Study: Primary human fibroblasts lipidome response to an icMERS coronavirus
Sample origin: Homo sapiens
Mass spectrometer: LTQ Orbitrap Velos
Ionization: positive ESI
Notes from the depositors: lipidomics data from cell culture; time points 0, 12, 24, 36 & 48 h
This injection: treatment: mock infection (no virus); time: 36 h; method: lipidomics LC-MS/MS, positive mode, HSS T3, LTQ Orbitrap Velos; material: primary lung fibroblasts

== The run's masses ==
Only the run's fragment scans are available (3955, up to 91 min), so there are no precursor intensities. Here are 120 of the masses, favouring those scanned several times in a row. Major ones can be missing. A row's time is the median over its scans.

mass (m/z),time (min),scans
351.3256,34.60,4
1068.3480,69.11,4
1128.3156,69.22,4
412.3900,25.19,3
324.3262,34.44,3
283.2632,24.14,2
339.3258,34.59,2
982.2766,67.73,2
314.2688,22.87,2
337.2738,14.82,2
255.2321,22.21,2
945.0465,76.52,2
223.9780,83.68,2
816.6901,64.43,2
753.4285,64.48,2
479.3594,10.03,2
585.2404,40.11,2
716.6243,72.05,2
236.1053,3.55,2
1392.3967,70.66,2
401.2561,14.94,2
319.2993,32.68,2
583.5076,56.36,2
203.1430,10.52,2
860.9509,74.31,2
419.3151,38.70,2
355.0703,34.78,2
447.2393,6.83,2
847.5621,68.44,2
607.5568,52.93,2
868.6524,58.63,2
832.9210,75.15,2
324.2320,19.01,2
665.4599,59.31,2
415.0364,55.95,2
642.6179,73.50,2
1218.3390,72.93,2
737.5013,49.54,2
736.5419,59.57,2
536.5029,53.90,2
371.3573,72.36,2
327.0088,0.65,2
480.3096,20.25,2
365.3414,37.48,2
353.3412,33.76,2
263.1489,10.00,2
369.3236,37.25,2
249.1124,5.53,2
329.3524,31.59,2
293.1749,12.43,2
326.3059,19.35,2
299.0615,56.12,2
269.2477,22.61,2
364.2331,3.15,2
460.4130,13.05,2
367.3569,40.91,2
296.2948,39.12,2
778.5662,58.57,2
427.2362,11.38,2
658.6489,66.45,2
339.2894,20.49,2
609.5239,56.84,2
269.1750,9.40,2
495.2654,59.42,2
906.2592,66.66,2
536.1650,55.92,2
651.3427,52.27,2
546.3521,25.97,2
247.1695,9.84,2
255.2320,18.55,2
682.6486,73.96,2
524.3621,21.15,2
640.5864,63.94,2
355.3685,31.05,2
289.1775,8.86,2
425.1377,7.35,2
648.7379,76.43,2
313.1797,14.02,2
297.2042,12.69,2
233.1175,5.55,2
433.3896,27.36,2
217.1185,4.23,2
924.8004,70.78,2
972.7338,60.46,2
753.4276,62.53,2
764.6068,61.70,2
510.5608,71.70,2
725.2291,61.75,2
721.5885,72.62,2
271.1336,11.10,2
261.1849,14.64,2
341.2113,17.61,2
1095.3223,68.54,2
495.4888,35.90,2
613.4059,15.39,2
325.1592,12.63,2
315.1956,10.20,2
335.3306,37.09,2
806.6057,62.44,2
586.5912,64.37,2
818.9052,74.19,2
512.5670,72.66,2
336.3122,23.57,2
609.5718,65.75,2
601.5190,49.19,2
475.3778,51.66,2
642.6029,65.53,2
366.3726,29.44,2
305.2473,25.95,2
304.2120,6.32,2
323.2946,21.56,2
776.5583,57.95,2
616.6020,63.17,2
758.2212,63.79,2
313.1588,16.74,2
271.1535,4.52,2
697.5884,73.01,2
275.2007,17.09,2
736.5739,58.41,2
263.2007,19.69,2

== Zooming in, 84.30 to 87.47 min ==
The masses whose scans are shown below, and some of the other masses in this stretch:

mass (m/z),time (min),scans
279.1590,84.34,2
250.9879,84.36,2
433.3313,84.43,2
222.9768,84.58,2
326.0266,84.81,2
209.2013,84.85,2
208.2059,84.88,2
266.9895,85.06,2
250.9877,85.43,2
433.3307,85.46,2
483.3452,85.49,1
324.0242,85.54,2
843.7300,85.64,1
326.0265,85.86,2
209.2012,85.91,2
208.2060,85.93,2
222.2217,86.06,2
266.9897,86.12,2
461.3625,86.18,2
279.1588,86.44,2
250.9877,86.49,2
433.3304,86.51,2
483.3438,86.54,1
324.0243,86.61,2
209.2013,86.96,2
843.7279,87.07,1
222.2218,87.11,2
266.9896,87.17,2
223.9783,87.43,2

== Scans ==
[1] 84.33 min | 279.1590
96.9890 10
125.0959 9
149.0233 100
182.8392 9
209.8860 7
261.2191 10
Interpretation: Likely formula C16H22O4 ([M+H]+, ion C16H23O4+).
Peak assignments: 125.0959 = C8H13O+ (loss of C8H10O3); 149.0233 = C8H5O3+ (loss of C8H18O)

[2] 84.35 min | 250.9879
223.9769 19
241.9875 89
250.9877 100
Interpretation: Reads as inorganic or metal-containing ion.

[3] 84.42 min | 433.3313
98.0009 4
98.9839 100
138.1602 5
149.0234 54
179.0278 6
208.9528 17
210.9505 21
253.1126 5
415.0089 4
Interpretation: Tentative composition C27H45O4+. Much of the strong signal is not assigned to this ion.

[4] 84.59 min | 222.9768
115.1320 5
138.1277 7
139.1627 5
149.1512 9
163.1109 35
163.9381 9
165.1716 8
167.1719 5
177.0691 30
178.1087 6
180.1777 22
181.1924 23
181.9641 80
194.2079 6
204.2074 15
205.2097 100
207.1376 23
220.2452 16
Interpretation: Reads as inorganic or metal-containing ion. A better scan would help confirm this.

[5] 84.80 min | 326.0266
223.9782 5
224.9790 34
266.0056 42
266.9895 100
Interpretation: Neutral losses: C2H4O2 to 266.0056. Formula candidates: C14H7F3NO5+ 0.33. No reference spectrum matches.

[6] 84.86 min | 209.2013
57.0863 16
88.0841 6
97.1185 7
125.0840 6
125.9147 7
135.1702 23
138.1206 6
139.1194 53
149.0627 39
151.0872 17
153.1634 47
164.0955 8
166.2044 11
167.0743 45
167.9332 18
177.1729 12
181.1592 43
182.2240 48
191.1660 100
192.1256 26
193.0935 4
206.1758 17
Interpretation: Tentative composition C13H25N2+. Much of the strong signal is not assigned to this ion.

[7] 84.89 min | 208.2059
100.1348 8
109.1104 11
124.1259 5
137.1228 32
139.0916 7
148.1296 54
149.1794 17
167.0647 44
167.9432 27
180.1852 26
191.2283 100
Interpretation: Tentative composition C14H26N+. Much of the strong signal is not assigned to this ion.

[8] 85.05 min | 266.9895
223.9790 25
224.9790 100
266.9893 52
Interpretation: Reads as inorganic or metal-containing ion.

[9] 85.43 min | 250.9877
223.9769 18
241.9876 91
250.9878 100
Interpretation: Reads as inorganic or metal-containing ion. A better scan would help confirm this.

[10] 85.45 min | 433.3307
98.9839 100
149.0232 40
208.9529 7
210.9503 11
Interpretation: Tentative composition C27H45O4+. Much of the strong signal is not assigned to this ion.

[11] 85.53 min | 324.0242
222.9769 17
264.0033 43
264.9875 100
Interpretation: Neutral losses: C2H4O2 to 264.0033. Formula candidates: C8H16KNO8P+ 0.46. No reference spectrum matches.

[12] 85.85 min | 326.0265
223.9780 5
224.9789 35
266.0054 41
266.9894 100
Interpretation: Neutral losses: C2H4O2 to 266.0054. Formula candidates: C14H7F3NO5+ 0.30. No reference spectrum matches.

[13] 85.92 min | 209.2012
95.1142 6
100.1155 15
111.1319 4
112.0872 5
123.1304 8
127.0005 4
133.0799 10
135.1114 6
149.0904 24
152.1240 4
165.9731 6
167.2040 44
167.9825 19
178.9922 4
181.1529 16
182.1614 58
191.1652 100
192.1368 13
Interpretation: Composition C13H25N2+; not identified further. A better scan would help confirm this. Much of the strong signal is not assigned to this ion.

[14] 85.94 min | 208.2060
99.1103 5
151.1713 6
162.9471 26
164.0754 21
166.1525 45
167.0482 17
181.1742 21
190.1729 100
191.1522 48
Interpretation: Tentative composition C14H26N+. Much of the strong signal is not assigned to this ion.

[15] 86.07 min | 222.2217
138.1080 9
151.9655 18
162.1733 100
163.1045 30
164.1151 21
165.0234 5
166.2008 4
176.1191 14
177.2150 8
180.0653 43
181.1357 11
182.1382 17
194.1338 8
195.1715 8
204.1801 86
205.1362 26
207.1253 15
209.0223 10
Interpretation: Tentative composition C15H28N+. This ion alone may not settle the call. Much of the strong signal is not assigned to this ion.

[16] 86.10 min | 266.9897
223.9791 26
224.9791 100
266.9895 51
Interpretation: Reads as inorganic or metal-containing ion.

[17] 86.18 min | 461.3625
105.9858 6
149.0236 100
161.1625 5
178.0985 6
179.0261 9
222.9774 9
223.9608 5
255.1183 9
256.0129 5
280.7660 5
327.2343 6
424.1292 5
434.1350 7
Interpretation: Likely formula C29H48O4 ([M+H]+, ion C29H49O4+). Likely class: Benzene and substituted derivatives. A better scan would help confirm this.
Possible structures for C29H48O4 [M+H]+ (probability): 1-O-decyl 2-O-undecyl benzene-1,2-dicarboxylate, CCCCCCCCCCCOC(=O)c1ccccc1C(=O)OCCCCCCCCCC, p=0.12; 2-henicosoxycarbonylbenzoic acid, CCCCCCCCCCCCCCCCCCCCCOC(=O)c1ccccc1C(=O)O, p=0.04; 1-O-octyl 2-O-tridecyl benzene-1,2-dicarboxylate, CCCCCCCCCCCCCOC(=O)c1ccccc1C(=O)OCCCCCCCC, p=0.03; other, p=0.81
Peak assignments: 149.0236 = C8H5O3+

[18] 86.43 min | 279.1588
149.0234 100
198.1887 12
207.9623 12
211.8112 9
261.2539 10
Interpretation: Likely formula C16H22O4 ([M+H]+, ion C16H23O4+). Likely class: Benzene and substituted derivatives.
Peak assignments: 149.0234 = C8H5O3+ (loss of C8H18O)

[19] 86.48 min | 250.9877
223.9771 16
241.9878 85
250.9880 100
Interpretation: Reads as inorganic or metal-containing ion. A better scan would help confirm this.

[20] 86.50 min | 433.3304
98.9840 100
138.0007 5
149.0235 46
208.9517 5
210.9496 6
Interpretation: Tentative composition C27H45O4+. Much of the strong signal is not assigned to this ion.

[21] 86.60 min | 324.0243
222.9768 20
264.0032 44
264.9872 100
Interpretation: Neutral losses: C2H4O2 to 264.0032. Formula candidates: C11H12NNaO7P+ 0.37. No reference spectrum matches.

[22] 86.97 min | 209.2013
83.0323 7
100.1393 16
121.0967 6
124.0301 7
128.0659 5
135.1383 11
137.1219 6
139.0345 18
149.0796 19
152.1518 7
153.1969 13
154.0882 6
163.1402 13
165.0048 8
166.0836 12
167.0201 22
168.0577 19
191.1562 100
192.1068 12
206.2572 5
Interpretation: Composition C13H25N2+; not identified further. A better scan would help confirm this. Much of the strong signal is not assigned to this ion.

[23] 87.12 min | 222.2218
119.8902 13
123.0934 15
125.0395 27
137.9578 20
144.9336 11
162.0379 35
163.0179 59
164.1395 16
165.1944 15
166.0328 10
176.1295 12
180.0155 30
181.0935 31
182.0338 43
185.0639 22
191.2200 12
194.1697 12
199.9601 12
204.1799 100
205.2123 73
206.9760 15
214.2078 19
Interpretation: Tentative composition C15H28N+. This ion alone may not settle the call. Much of the strong signal is not assigned to this ion.

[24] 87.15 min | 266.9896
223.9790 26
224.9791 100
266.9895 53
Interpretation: Reads as inorganic or metal-containing ion.

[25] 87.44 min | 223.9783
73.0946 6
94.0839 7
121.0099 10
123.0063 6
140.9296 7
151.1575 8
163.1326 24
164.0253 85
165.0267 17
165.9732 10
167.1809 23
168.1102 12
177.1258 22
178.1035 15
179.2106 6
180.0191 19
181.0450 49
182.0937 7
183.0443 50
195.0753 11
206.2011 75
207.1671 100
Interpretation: Reads as inorganic or metal-containing ion. A better scan would help confirm this.

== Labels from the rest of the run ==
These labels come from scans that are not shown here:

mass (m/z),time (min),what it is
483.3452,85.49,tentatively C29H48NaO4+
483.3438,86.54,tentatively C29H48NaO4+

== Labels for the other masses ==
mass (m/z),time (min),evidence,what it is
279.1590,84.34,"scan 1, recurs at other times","probably C16H22O4 [M+H]+ (perhaps background, or a peak's tail)"
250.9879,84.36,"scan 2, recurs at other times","probably an inorganic or metal-containing ion (perhaps background, or a peak's tail)"
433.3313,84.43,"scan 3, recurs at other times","tentatively C27H45O4+ (the spectrum may be mixed) (perhaps background, or a peak's tail)"
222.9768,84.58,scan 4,probably an inorganic or metal-containing ion
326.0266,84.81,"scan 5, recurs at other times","unknown (perhaps background, or a peak's tail)"
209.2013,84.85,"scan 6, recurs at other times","tentatively C13H25N2+ (the spectrum may be mixed) (perhaps background, or a peak's tail)"
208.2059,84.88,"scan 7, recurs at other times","tentatively C14H26N+ (the spectrum may be mixed) (perhaps background, or a peak's tail)"
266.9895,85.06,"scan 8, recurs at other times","probably an inorganic or metal-containing ion (perhaps background, or a peak's tail)"
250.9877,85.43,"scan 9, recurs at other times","probably an inorganic or metal-containing ion (perhaps background, or a peak's tail)"
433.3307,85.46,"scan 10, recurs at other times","tentatively C27H45O4+ (the spectrum may be mixed) (perhaps background, or a peak's tail)"
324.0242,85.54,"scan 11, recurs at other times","unknown (perhaps background, or a peak's tail)"
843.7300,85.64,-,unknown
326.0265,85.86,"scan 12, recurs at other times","unknown (perhaps background, or a peak's tail)"
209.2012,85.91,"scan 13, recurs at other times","probably C13H25N2+ (the spectrum may be mixed) (perhaps background, or a peak's tail)"
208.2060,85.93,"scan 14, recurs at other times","tentatively C14H26N+ (the spectrum may be mixed) (perhaps background, or a peak's tail)"
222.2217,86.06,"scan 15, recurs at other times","tentatively C15H28N+ (the spectrum may be mixed) (perhaps background, or a peak's tail)"
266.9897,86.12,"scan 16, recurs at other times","probably an inorganic or metal-containing ion (perhaps background, or a peak's tail)"
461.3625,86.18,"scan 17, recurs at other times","probably C29H48O4 [M+H]+ (perhaps background, or a peak's tail)"
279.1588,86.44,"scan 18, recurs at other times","probably C16H22O4 [M+H]+ (perhaps background, or a peak's tail)"
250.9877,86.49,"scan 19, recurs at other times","probably an inorganic or metal-containing ion (perhaps background, or a peak's tail)"
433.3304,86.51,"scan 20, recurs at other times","tentatively C27H45O4+ (the spectrum may be mixed) (perhaps background, or a peak's tail)"
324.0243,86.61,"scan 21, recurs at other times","unknown (perhaps background, or a peak's tail)"
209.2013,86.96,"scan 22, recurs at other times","probably C13H25N2+ (the spectrum may be mixed) (perhaps background, or a peak's tail)"
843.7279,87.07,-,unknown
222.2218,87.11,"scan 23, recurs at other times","tentatively C15H28N+ (the spectrum may be mixed) (perhaps background, or a peak's tail)"
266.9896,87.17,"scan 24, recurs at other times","probably an inorganic or metal-containing ion (perhaps background, or a peak's tail)"
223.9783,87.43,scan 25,probably an inorganic or metal-containing ion